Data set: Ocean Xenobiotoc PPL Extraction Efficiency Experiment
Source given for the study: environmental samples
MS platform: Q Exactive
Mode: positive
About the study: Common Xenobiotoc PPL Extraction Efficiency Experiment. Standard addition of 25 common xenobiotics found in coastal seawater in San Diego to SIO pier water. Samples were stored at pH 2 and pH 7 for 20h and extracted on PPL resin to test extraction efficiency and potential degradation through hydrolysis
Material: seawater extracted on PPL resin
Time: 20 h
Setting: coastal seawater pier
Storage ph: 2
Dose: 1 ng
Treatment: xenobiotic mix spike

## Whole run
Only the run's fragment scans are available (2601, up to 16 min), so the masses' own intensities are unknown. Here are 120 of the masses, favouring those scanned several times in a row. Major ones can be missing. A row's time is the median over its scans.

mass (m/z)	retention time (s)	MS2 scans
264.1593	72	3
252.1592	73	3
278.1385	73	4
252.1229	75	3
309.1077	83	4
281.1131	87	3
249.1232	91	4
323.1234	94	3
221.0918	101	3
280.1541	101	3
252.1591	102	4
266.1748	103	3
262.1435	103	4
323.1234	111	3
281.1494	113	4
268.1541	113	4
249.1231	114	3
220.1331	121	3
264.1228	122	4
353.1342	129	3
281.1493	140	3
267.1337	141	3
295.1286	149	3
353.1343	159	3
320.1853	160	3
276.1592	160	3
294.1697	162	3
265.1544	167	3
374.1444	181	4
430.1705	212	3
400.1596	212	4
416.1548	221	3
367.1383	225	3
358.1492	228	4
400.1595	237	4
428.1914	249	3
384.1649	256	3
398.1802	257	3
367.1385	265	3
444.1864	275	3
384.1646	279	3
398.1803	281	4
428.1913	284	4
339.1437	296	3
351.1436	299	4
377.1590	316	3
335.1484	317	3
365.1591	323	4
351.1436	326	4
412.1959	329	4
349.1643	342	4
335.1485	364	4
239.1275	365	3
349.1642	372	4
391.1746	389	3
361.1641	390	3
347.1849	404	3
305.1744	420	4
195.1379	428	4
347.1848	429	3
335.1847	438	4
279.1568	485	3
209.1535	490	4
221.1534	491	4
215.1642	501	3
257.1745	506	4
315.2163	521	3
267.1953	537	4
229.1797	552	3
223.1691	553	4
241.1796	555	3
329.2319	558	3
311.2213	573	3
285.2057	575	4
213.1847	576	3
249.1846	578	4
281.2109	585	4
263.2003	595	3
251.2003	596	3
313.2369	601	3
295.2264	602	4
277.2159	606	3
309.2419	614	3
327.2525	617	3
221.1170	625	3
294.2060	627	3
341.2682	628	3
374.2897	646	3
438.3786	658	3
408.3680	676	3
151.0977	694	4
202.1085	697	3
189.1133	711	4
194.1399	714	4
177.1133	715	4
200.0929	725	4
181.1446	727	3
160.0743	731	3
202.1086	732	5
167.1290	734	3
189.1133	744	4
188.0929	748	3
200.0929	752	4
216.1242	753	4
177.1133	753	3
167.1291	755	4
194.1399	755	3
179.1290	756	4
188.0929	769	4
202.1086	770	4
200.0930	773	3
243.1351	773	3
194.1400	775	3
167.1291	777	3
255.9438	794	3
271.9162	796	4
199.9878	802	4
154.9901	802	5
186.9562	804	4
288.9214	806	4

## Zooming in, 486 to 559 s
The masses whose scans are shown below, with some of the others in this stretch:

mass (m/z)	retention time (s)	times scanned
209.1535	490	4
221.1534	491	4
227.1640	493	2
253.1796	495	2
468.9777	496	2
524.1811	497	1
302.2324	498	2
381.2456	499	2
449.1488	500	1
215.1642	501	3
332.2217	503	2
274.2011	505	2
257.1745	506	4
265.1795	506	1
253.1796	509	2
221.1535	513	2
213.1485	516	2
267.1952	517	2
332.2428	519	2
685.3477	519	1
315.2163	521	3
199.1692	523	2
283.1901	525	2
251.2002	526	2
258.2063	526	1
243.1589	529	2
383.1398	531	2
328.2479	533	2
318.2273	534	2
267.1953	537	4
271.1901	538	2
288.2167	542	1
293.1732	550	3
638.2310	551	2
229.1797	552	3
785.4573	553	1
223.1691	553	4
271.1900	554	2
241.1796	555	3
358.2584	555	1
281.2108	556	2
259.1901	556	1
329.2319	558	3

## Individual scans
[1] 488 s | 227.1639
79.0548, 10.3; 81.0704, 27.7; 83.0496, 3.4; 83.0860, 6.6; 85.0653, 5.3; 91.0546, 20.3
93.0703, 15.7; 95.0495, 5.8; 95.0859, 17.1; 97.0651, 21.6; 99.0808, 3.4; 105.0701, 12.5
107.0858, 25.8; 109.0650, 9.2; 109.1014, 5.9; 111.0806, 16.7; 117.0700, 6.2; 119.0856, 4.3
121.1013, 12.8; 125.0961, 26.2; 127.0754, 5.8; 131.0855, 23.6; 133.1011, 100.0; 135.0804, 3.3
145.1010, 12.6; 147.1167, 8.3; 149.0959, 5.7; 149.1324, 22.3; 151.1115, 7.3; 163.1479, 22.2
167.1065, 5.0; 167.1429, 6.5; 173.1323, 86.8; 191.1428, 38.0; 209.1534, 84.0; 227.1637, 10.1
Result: Ion formula C13H23O3+; adduct and structure open. Confidence 1.00.
Peak assignments: m/z 227.1637 precursor; m/z 209.1534 C13H21O2+ loss of H2O; m/z 191.1428 C13H19O+ loss of 2 H2O; m/z 173.1323 C13H17+ loss of 3 H2O; m/z 167.1429 C11H19O+ loss of C2H4O2; m/z 167.1065 C10H15O2+ loss of C3H8O; m/z 163.1479 C12H19+ loss of CH2O2 + H2O; m/z 151.1115 C10H15O+ loss of C3H8O2; m/z 149.1324 C11H17+ loss of C2H6O3; m/z 149.0959 C10H13O+; m/z 147.1167 C11H15+; m/z 145.1010 C11H13+; m/z 131.0855 C10H11+; m/z 127.0754 C7H11O2+; m/z 125.0961 C8H13O+; m/z 119.0856 C9H11+; m/z 117.0700 C9H9+; m/z 111.0806 C7H11O+; m/z 109.1014 C8H13+; m/z 109.0650 C7H9O+; m/z 107.0858 C8H11+; m/z 105.0701 C8H9+; m/z 97.0651 C6H9O+; m/z 95.0859 C7H11+; m/z 95.0495 C6H7O+; m/z 93.0703 C7H9+; m/z 91.0546 C7H7+; m/z 85.0653 C5H9O+; m/z 83.0860 C6H11+; m/z 81.0704 C6H9+; m/z 79.0548 C6H7+

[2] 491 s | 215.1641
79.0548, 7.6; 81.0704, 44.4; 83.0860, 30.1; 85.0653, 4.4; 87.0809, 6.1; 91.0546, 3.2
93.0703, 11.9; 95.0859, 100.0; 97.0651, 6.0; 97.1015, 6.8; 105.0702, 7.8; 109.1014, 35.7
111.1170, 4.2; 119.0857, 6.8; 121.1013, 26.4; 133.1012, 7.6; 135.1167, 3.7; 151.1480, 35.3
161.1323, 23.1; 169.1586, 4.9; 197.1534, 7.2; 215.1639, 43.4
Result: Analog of 3-Hydroxydecanoic acid (CCCCCCCC(O)CC(=O)O); mass difference +26.0157, +C2H2. (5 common, 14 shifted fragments) That gives C12H22O3 ([M+H]+). The formula is firmer than the structure.
Peak assignments: m/z 215.1639 precursor; m/z 161.1323 C12H17+ loss of 3 H2O; m/z 135.1167 C10H15+; m/z 119.0857 C9H11+; m/z 111.1170 C8H15+; m/z 109.1014 C8H13+; m/z 105.0702 C8H9+; m/z 97.1015 C7H13+; m/z 97.0651 C6H9O+; m/z 95.0859 C7H11+; m/z 93.0703 C7H9+; m/z 91.0546 C7H7+; m/z 87.0809 C5H11O+; m/z 85.0653 C5H9O+; m/z 83.0860 C6H11+; m/z 81.0704 C6H9+; m/z 79.0548 C6H7+

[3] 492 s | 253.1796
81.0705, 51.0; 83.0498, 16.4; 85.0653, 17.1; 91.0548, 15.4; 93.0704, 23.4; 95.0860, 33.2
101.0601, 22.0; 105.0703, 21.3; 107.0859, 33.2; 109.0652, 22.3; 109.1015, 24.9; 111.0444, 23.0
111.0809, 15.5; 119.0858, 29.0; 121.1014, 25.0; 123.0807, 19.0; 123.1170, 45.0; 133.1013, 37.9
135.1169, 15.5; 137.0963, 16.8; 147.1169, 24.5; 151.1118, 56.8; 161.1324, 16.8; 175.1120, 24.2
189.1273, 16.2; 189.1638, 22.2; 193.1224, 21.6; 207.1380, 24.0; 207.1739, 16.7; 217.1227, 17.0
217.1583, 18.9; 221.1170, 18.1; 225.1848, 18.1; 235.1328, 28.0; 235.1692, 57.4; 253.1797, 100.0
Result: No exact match. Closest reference: 5-hydroxyculmorin, CC1(C)C(O)CCC2(C)C3C(O)CC2(C)C(O)C31 ([M+H-H2O]+ 237.1849), shifted by +15.9949 (+O). (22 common, 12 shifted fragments) Ion formula C15H25O3+. The scaffold is a hypothesis.
Peak assignments: m/z 253.1797 precursor; m/z 235.1692 C15H23O2+ loss of H2O; m/z 217.1583 C15H21O+ loss of 2 H2O; m/z 207.1739 C14H23O+ loss of CH2O2; m/z 189.1273 C13H17O+; m/z 175.1120 C12H15O+; m/z 161.1324 C12H17+ loss of C3H8O3; m/z 151.1118 C10H15O+; m/z 147.1169 C11H15+; m/z 137.0963 C9H13O+; m/z 135.1169 C10H15+; m/z 123.1170 C9H15+; m/z 123.0807 C8H11O+; m/z 119.0858 C9H11+; m/z 111.0809 C7H11O+; m/z 111.0444 C6H7O2+; m/z 109.1015 C8H13+; m/z 109.0652 C7H9O+; m/z 107.0859 C8H11+; m/z 105.0703 C8H9+; m/z 101.0601 C5H9O2+; m/z 95.0860 C7H11+; m/z 93.0704 C7H9+; m/z 91.0548 C7H7+; m/z 85.0653 C5H9O+; m/z 83.0498 C5H7O+; m/z 81.0705 C6H9+

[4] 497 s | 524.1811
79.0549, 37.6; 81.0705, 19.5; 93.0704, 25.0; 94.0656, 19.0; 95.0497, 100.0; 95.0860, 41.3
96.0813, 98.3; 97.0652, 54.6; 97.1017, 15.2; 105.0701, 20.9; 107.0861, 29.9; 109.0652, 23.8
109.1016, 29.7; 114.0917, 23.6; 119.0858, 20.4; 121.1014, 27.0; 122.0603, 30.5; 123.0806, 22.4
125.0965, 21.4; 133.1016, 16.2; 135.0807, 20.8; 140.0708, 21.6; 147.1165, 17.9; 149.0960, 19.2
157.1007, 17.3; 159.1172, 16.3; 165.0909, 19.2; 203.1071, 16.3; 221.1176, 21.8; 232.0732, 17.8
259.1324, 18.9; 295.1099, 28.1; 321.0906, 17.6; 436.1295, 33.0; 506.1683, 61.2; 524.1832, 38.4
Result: Low-mass fragments fit 159.1172 C12H15+, 149.0960 C10H13O+, 140.0708 C7H10NO2+, 135.0807 C9H11O+, 125.0965 C8H13O+, 123.0806 C8H11O+, 122.0603 C7H8NO+, 119.0858 C9H11+, 114.0917 C6H12NO+, 109.1016 C8H13+, 109.0652 C7H9O+, 107.0861 C8H11+, 105.0701 C8H9+, 97.1017 C7H13+, 97.0652 C6H9O+, 96.0813 C6H10N+, 95.0860 C7H11+, 95.0497 C6H7O+, 94.0656 C6H8N+, 93.0704 C7H9+, 81.0705 C6H9+, 79.0549 C6H7+. No confident formula. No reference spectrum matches.

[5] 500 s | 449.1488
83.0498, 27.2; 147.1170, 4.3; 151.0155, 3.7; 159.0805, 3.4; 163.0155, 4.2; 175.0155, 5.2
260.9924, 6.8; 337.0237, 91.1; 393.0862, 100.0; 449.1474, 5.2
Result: Tentatively CC(C)(C)c1ccc(OP2(=O)OCC3(COP(=O)(O)OC3)CO2)c(C(C)(C)C)c1 (C19H30O8P2, [M+H]+). Confidence 0.50.
Candidates for C19H30O8P2 [M+H]+, with the chance of each: CC(C)(C)c1ccc(OP2(=O)OCC3(COP(=O)(O)OC3)CO2)c(C(C)(C)C)c1 (0.50); other (0.50)
Peak assignments: m/z 449.1474 precursor; m/z 393.0862 C15H23O8P2+ loss of C4H8; m/z 337.0237 C11H15O8P2+; m/z 260.9924 C5H11O8P2+; m/z 175.0155 C6H8O4P+; m/z 163.0155 C5H8O4P+; m/z 147.1170 C11H15+; m/z 83.0498 C5H7O+

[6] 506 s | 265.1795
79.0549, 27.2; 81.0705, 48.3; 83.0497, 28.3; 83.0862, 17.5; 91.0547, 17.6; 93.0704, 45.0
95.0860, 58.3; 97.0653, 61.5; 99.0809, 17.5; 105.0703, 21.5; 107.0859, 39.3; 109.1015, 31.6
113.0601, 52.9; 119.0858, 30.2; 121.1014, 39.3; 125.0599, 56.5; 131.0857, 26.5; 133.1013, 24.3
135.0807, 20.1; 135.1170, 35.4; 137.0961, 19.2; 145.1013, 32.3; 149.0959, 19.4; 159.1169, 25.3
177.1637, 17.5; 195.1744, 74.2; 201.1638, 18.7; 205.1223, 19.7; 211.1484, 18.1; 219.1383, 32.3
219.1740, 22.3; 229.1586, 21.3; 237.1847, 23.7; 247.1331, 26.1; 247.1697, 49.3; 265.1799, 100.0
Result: Ion formula C16H25O3+; adduct and structure open. Confidence 1.00.
Peak assignments: m/z 265.1799 precursor; m/z 247.1697 C16H23O2+ loss of H2O; m/z 237.1847 C15H25O2+ loss of CO; m/z 229.1586 C16H21O+ loss of 2 H2O; m/z 219.1740 C15H23O+ loss of CH2O2; m/z 219.1383 C14H19O2+ loss of C2H6O; m/z 211.1484 C16H19+ loss of 3 H2O; m/z 205.1223 C13H17O2+ loss of C3H8O; m/z 201.1638 C15H21+ loss of CH2O2 + H2O; m/z 195.1744 C13H23O+ loss of C3H2O2; m/z 177.1637 C13H21+ loss of C3H4O3; m/z 159.1169 C12H15+; m/z 149.0959 C10H13O+; m/z 145.1013 C11H13+; m/z 137.0961 C9H13O+; m/z 135.1170 C10H15+; m/z 135.0807 C9H11O+; m/z 131.0857 C10H11+; m/z 125.0599 C7H9O2+; m/z 119.0858 C9H11+; m/z 113.0601 C6H9O2+; m/z 109.1015 C8H13+; m/z 107.0859 C8H11+; m/z 105.0703 C8H9+; m/z 99.0809 C6H11O+; m/z 97.0653 C6H9O+; m/z 95.0860 C7H11+; m/z 93.0704 C7H9+; m/z 91.0547 C7H7+; m/z 83.0862 C6H11+; m/z 83.0497 C5H7O+; m/z 81.0705 C6H9+; m/z 79.0549 C6H7+

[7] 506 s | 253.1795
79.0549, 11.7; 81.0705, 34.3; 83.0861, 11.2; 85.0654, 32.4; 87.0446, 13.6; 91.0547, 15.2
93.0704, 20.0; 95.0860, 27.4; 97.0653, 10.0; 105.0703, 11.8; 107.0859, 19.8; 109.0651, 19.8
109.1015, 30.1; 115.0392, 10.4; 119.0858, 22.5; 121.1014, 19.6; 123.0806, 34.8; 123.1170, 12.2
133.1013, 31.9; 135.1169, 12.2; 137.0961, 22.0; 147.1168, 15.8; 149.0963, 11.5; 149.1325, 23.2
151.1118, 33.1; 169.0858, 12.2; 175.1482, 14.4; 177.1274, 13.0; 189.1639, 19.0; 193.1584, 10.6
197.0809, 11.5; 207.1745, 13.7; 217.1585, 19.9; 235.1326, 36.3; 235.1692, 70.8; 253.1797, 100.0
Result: Ion formula C15H25O3+; adduct and structure open. Confidence 1.00.
Candidates for C15H24O3 [M+H]+, with the chance of each: 9-(3,5-dimethylfuran-2-yl)-nonanoic acid, Cc1cc(C)c(CCCCCCCCC(=O)O)o1 (0.23); other (0.77)
Peak assignments: m/z 253.1797 precursor; m/z 235.1692 C15H23O2+ loss of H2O; m/z 217.1585 C15H21O+ loss of 2 H2O; m/z 207.1745 C14H23O+ loss of CH2O2; m/z 193.1584 C13H21O+ loss of C2H4O2; m/z 189.1639 C14H21+ loss of CH2O2 + H2O; m/z 177.1274 C12H17O+ loss of C3H8O2; m/z 175.1482 C13H19+ loss of C2H6O3; m/z 169.0858 C9H13O3+ loss of C6H12; m/z 151.1118 C10H15O+; m/z 149.1325 C11H17+; m/z 149.0963 C10H13O+; m/z 147.1168 C11H15+; m/z 137.0961 C9H13O+; m/z 135.1169 C10H15+; m/z 123.1170 C9H15+; m/z 123.0806 C8H11O+; m/z 119.0858 C9H11+; m/z 115.0392 C5H7O3+; m/z 109.1015 C8H13+; m/z 109.0651 C7H9O+; m/z 107.0859 C8H11+; m/z 105.0703 C8H9+; m/z 97.0653 C6H9O+; m/z 95.0860 C7H11+; m/z 93.0704 C7H9+; m/z 91.0547 C7H7+; m/z 87.0446 C4H7O2+; m/z 85.0654 C5H9O+; m/z 83.0861 C6H11+; m/z 81.0705 C6H9+; m/z 79.0549 C6H7+

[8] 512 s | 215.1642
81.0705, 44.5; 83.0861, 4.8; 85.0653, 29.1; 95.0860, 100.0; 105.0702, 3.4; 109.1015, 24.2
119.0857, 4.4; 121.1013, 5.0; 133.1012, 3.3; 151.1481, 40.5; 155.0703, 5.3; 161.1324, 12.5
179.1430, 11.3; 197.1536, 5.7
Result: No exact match. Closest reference: 3-Hydroxydecanoic acid, CCCCCCCC(O)CC(=O)O ([M+H]+ 189.1485), shifted by +26.0157 (+C2H2). (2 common, 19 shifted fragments) Ion C12H23O3+, neutral C12H22O3. The link is tentative.
Peak assignments: m/z 179.1430 C12H19O+ loss of 2 H2O; m/z 161.1324 C12H17+ loss of 3 H2O; m/z 119.0857 C9H11+; m/z 109.1015 C8H13+; m/z 105.0702 C8H9+; m/z 95.0860 C7H11+; m/z 85.0653 C5H9O+; m/z 83.0861 C6H11+; m/z 81.0705 C6H9+

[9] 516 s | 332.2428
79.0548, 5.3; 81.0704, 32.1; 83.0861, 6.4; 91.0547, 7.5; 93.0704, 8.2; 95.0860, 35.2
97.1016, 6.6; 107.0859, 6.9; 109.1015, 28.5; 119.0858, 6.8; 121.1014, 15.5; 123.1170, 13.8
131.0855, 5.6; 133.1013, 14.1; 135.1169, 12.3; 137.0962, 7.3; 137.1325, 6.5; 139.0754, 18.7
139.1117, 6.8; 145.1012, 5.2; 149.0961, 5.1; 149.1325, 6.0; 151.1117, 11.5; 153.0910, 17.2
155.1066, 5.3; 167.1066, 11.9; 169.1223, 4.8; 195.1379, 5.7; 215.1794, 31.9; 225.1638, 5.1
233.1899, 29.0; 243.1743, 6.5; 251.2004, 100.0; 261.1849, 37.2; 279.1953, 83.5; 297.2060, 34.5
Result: Likely formula C17H30O5 ([M+NH4]+, ion C17H34NO5+). Confidence 0.99. Likely class: Fatty Acyls.
Peak assignments: m/z 297.2060 C17H29O4+ loss of H2O + NH3; m/z 279.1953 C17H27O3+ loss of 2 H2O + NH3; m/z 261.1849 C17H25O2+; m/z 251.2004 C16H27O2+; m/z 243.1743 C17H23O+; m/z 233.1899 C16H25O+; m/z 215.1794 C16H23+; m/z 169.1223 C10H17O2+; m/z 167.1066 C10H15O2+; m/z 155.1066 C9H15O2+; m/z 153.0910 C9H13O2+; m/z 151.1117 C10H15O+; m/z 149.1325 C11H17+; m/z 149.0961 C10H13O+; m/z 145.1012 C11H13+; m/z 139.1117 C9H15O+; m/z 139.0754 C8H11O2+; m/z 137.1325 C10H17+; m/z 137.0962 C9H13O+; m/z 135.1169 C10H15+; m/z 131.0855 C10H11+; m/z 123.1170 C9H15+; m/z 119.0858 C9H11+; m/z 109.1015 C8H13+; m/z 107.0859 C8H11+; m/z 97.1016 C7H13+; m/z 95.0860 C7H11+; m/z 93.0704 C7H9+; m/z 91.0547 C7H7+; m/z 83.0861 C6H11+; m/z 81.0704 C6H9+; m/z 79.0548 C6H7+

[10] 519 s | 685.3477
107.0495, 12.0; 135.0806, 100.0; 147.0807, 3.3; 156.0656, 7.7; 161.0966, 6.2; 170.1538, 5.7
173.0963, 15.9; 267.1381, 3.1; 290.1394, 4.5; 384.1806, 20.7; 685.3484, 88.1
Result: Likely formula C40H48N2O8 ([M+H]+, ion C40H49N2O8+). Confidence 0.87. Likely class: Benzene and substituted derivatives.
Candidates for C40H48N2O8 [M+H]+, with the chance of each: CC(C)(c1ccc(O)cc1)c1ccc(OCC(O)CNC(=O)CCC(=O)NCC(O)COc2ccc(C(C)(C)c3ccc(O)cc3)cc2)cc1 (in silico) (0.22); other (0.78)
Peak assignments: m/z 685.3484 precursor; m/z 384.1806 C22H26NO5+; m/z 290.1394 C16H20NO4+; m/z 173.0963 C12H13O+; m/z 170.1538 C10H20NO+; m/z 161.0966 C11H13O+; m/z 156.0656 C7H10NO3+; m/z 135.0806 C9H11O+; m/z 107.0495 C7H7O+

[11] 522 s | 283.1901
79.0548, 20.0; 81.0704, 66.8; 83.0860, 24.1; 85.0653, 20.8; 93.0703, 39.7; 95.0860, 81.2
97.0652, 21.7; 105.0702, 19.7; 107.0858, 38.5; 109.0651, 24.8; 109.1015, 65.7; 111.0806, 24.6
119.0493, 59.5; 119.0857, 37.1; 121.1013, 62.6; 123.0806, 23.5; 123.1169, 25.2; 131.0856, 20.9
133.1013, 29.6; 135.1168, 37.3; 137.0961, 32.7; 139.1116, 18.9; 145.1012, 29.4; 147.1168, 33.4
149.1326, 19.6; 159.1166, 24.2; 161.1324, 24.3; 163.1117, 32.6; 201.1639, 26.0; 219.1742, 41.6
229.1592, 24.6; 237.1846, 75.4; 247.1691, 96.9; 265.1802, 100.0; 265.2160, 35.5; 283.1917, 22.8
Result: Ion formula C16H27O4+; adduct and structure open. Confidence 1.00.
Peak assignments: m/z 283.1917 precursor; m/z 265.1802 C16H25O3+ loss of H2O; m/z 247.1691 C16H23O2+ loss of 2 H2O; m/z 237.1846 C15H25O2+ loss of CH2O2; m/z 229.1592 C16H21O+ loss of 3 H2O; m/z 219.1742 C15H23O+ loss of CH2O2 + H2O; m/z 201.1639 C15H21+; m/z 163.1117 C11H15O+; m/z 161.1324 C12H17+; m/z 149.1326 C11H17+; m/z 147.1168 C11H15+; m/z 145.1012 C11H13+; m/z 139.1116 C9H15O+; m/z 137.0961 C9H13O+; m/z 135.1168 C10H15+; m/z 131.0856 C10H11+; m/z 123.1169 C9H15+; m/z 123.0806 C8H11O+; m/z 119.0857 C9H11+; m/z 119.0493 C8H7O+; m/z 111.0806 C7H11O+; m/z 109.1015 C8H13+; m/z 109.0651 C7H9O+; m/z 107.0858 C8H11+; m/z 105.0702 C8H9+; m/z 97.0652 C6H9O+; m/z 95.0860 C7H11+; m/z 93.0703 C7H9+; m/z 85.0653 C5H9O+; m/z 83.0860 C6H11+; m/z 81.0704 C6H9+; m/z 79.0548 C6H7+

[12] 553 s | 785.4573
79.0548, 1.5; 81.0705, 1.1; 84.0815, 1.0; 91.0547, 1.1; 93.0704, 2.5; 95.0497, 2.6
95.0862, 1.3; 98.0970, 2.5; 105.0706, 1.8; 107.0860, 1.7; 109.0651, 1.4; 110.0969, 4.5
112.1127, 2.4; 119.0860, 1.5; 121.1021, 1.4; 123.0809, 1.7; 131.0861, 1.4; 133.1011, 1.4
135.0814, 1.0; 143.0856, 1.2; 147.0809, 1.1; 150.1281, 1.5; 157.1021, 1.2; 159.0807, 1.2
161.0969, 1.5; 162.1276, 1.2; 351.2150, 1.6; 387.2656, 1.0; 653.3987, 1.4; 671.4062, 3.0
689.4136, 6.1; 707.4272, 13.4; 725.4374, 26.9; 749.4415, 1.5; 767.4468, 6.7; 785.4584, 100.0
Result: Neutral losses: C2H4O2 to 725.4374. Low-mass fragments fit 150.1281 C10H16N+, 131.0861 C10H11+, 123.0809 C8H11O+, 119.0860 C9H11+, 112.1127 C7H14N+, 110.0969 C7H12N+, 109.0651 C7H9O+, 107.0860 C8H11+, 105.0706 C8H9+, 98.0970 C6H12N+, 95.0497 C6H7O+, 93.0704 C7H9+, 79.0548 C6H7+. No confident formula. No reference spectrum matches.

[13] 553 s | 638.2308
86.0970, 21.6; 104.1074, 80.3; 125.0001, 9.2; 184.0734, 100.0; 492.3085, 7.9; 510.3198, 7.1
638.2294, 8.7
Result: Low-mass fragments fit 104.1074 C5H14NO+, 86.0970 C5H12N+. No confident formula. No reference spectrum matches.

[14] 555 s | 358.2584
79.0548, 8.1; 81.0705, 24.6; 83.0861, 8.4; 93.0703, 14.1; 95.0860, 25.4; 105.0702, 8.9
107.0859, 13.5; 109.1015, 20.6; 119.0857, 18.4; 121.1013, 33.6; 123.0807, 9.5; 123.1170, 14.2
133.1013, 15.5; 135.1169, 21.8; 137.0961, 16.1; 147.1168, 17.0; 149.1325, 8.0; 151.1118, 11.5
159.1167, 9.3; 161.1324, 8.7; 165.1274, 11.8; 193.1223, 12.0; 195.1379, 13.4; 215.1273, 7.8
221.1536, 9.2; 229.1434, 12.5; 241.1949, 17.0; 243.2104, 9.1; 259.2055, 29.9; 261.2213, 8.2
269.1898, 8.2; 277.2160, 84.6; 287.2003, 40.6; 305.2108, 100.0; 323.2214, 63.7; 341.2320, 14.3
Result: Likely formula C19H32O5 ([M+NH4]+, ion C19H36NO5+). Confidence 0.98.
Peak assignments: m/z 287.2003 C19H27O2+; m/z 277.2160 C18H29O2+; m/z 269.1898 C19H25O+; m/z 261.2213 C18H29O+; m/z 259.2055 C18H27O+; m/z 243.2104 C18H27+; m/z 241.1949 C18H25+; m/z 229.1434 C12H21O4+; m/z 195.1379 C12H19O2+; m/z 193.1223 C12H17O2+; m/z 165.1274 C11H17O+; m/z 161.1324 C12H17+; m/z 159.1167 C12H15+; m/z 151.1118 C10H15O+; m/z 149.1325 C11H17+; m/z 147.1168 C11H15+; m/z 137.0961 C9H13O+; m/z 135.1169 C10H15+; m/z 123.1170 C9H15+; m/z 123.0807 C8H11O+; m/z 119.0857 C9H11+; m/z 109.1015 C8H13+; m/z 107.0859 C8H11+; m/z 105.0702 C8H9+; m/z 95.0860 C7H11+; m/z 93.0703 C7H9+; m/z 83.0861 C6H11+; m/z 81.0705 C6H9+; m/z 79.0548 C6H7+

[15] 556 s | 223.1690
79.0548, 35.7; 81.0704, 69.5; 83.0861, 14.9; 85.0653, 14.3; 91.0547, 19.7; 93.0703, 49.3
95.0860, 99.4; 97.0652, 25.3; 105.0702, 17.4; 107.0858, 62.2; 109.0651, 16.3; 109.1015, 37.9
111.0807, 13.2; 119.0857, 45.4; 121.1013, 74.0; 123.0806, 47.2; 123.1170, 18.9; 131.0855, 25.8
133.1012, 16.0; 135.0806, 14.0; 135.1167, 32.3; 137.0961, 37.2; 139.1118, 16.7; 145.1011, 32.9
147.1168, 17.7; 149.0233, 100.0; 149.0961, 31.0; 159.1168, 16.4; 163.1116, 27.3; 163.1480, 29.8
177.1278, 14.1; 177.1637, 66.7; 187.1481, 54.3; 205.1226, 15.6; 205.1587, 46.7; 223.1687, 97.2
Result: Ion formula C14H23O2+; adduct and structure open. Confidence 1.00.
Peak assignments: m/z 223.1687 precursor; m/z 205.1587 C14H21O+ loss of H2O; m/z 187.1481 C14H19+ loss of 2 H2O; m/z 177.1637 C13H21+ loss of CH2O2; m/z 177.1278 C12H17O+ loss of C2H6O; m/z 163.1480 C12H19+ loss of C2H4O2; m/z 163.1116 C11H15O+ loss of C3H8O; m/z 159.1168 C12H15+; m/z 149.0961 C10H13O+ loss of C4H10O; m/z 147.1168 C11H15+ loss of C3H8O2; m/z 145.1011 C11H13+; m/z 139.1118 C9H15O+ loss of C5H8O; m/z 137.0961 C9H13O+ loss of C5H10O; m/z 135.1167 C10H15+ loss of C4H8O2; m/z 135.0806 C9H11O+ loss of C5H12O; m/z 123.1170 C9H15+; m/z 123.0806 C8H11O+; m/z 119.0857 C9H11+; m/z 111.0807 C7H11O+; m/z 109.1015 C8H13+; m/z 109.0651 C7H9O+; m/z 107.0858 C8H11+; m/z 105.0702 C8H9+; m/z 97.0652 C6H9O+; m/z 95.0860 C7H11+; m/z 93.0703 C7H9+; m/z 91.0547 C7H7+; m/z 85.0653 C5H9O+; m/z 83.0861 C6H11+; m/z 81.0704 C6H9+; m/z 79.0548 C6H7+

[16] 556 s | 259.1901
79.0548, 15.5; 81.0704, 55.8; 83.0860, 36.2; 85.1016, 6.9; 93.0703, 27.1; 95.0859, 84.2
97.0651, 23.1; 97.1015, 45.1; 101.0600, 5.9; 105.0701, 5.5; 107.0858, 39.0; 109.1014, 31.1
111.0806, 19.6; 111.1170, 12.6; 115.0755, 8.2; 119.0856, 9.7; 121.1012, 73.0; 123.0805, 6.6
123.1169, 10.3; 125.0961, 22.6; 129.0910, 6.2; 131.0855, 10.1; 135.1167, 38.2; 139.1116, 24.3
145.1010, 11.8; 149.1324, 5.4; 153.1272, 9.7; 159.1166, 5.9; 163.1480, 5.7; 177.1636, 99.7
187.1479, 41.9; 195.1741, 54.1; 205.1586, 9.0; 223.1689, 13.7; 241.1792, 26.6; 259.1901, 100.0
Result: [M+H]+ of C14H26O4; probably Tetradecanedioic acid, O=C(O)CCCCCCCCCCCCC(=O)O or a near isomer. Confidence 0.70. Likely class: Fatty Acyls.
Peak assignments: m/z 259.1901 precursor; m/z 223.1689 C14H23O2+ loss of 2 H2O; m/z 205.1586 C14H21O+ loss of 3 H2O; m/z 195.1741 C13H23O+ loss of CH2O2 + H2O; m/z 187.1479 C14H19+; m/z 177.1636 C13H21+; m/z 163.1480 C12H19+; m/z 159.1166 C12H15+; m/z 153.1272 C10H17O+; m/z 149.1324 C11H17+; m/z 145.1010 C11H13+; m/z 139.1116 C9H15O+; m/z 135.1167 C10H15+; m/z 131.0855 C10H11+; m/z 129.0910 C7H13O2+; m/z 125.0961 C8H13O+; m/z 123.1169 C9H15+; m/z 123.0805 C8H11O+; m/z 119.0856 C9H11+; m/z 115.0755 C6H11O2+; m/z 111.1170 C8H15+; m/z 111.0806 C7H11O+; m/z 109.1014 C8H13+; m/z 107.0858 C8H11+; m/z 105.0701 C8H9+; m/z 101.0600 C5H9O2+; m/z 97.1015 C7H13+; m/z 97.0651 C6H9O+; m/z 95.0859 C7H11+; m/z 93.0703 C7H9+; m/z 85.1016 C6H13+; m/z 83.0860 C6H11+; m/z 81.0704 C6H9+; m/z 79.0548 C6H7+

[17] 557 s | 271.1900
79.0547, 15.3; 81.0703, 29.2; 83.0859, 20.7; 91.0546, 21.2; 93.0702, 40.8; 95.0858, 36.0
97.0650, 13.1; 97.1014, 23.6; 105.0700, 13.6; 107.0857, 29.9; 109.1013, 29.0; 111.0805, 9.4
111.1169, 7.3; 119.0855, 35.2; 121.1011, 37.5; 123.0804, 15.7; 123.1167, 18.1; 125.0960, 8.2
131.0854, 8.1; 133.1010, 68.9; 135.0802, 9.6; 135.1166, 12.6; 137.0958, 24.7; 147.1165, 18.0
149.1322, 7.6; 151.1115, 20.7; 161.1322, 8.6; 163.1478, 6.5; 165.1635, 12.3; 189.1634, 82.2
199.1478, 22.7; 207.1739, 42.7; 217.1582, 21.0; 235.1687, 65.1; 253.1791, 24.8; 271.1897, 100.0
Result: Likely formula C15H26O4 ([M+H]+, ion C15H27O4+). Confidence 0.86. Likely class: Fatty Acyls.
Peak assignments: m/z 271.1897 precursor; m/z 217.1582 C15H21O+ loss of 3 H2O; m/z 207.1739 C14H23O+ loss of CH2O2 + H2O; m/z 199.1478 C15H19+; m/z 189.1634 C14H21+; m/z 165.1635 C12H21+; m/z 163.1478 C12H19+; m/z 161.1322 C12H17+; m/z 151.1115 C10H15O+; m/z 149.1322 C11H17+; m/z 147.1165 C11H15+; m/z 137.0958 C9H13O+; m/z 135.1166 C10H15+; m/z 135.0802 C9H11O+; m/z 131.0854 C10H11+; m/z 125.0960 C8H13O+; m/z 123.1167 C9H15+; m/z 123.0804 C8H11O+; m/z 119.0855 C9H11+; m/z 111.1169 C8H15+; m/z 111.0805 C7H11O+; m/z 109.1013 C8H13+; m/z 107.0857 C8H11+; m/z 105.0700 C8H9+; m/z 97.1014 C7H13+; m/z 97.0650 C6H9O+; m/z 95.0858 C7H11+; m/z 93.0702 C7H9+; m/z 91.0546 C7H7+; m/z 83.0859 C6H11+; m/z 81.0703 C6H9+; m/z 79.0547 C6H7+

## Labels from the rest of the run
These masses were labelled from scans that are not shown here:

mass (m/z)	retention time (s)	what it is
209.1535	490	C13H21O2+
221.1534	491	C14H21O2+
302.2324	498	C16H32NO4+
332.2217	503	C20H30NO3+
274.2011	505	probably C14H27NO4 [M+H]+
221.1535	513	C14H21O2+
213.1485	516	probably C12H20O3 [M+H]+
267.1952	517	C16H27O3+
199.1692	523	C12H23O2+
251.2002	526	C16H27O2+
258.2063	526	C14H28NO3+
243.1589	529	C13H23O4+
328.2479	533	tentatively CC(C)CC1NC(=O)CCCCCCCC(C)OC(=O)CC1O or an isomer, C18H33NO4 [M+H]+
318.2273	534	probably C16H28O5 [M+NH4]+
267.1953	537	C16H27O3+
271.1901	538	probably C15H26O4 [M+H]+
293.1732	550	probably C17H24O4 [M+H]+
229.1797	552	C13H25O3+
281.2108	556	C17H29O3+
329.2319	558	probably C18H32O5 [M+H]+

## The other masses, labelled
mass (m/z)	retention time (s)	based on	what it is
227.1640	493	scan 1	C13H23O3+
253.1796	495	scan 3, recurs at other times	C15H25O3+ (perhaps background, or a peak's tail)
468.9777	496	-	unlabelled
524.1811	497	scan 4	unlabelled
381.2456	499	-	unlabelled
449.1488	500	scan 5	tentatively CC(C)(C)c1ccc(OP2(=O)OCC3(COP(=O)(O)OC3)CO2)c(C(C)(C)C)c1, C19H30O8P2 [M+H]+, usually a lab contaminant
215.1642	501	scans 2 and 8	probably C12H22O3 [M+H]+
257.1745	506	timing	probably [M+H-NH3]+ of the molecule that gives 274.2011 (C14H27NO4)
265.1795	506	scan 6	C16H25O3+
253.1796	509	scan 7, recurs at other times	C15H25O3+ (perhaps background, or a peak's tail)
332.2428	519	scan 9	probably C17H30O5 [M+NH4]+
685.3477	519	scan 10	probably C40H48N2O8 [M+H]+
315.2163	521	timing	probably [M+H]+ of the molecule that gives 332.2428 (C17H30O5)
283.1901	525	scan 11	C16H27O4+
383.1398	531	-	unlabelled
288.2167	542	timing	probably [M+NH4]+ of the molecule that gives 271.1901 (C15H26O4)
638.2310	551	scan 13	unlabelled
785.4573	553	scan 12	unlabelled
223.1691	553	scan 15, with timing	probably [M+H-2H2O]+ of the molecule that gives 259.1901 (likely Tetradecanedioic acid or an isomer)
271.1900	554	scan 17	probably C15H26O4 [M+H]+
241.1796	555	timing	probably [M+H-H2O]+ of the molecule that gives 259.1901 (likely Tetradecanedioic acid or an isomer)
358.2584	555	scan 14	probably C19H32O5 [M+NH4]+
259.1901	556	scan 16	likely Tetradecanedioic acid or an isomer, C14H26O4 [M+H]+

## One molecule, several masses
- At 505 s, 2 masses probably come from one molecule, C14H27NO4: 274.2011 [M+H]+ and 257.1745 [M+H-NH3]+.
- At 519 s, 2 masses probably come from one molecule, C17H30O5: 332.2428 [M+NH4]+ and 315.2163 [M+H]+.
- At 538 s, 2 masses probably come from one molecule, C15H26O4: 271.1901 [M+H]+ and 288.2167 [M+NH4]+.
- At 556 s, 3 masses probably come from one molecule, likely Tetradecanedioic acid or an isomer (C14H26O4): 259.1901 [M+H]+, 241.1796 [M+H-H2O]+ and 223.1691 [M+H-2H2O]+.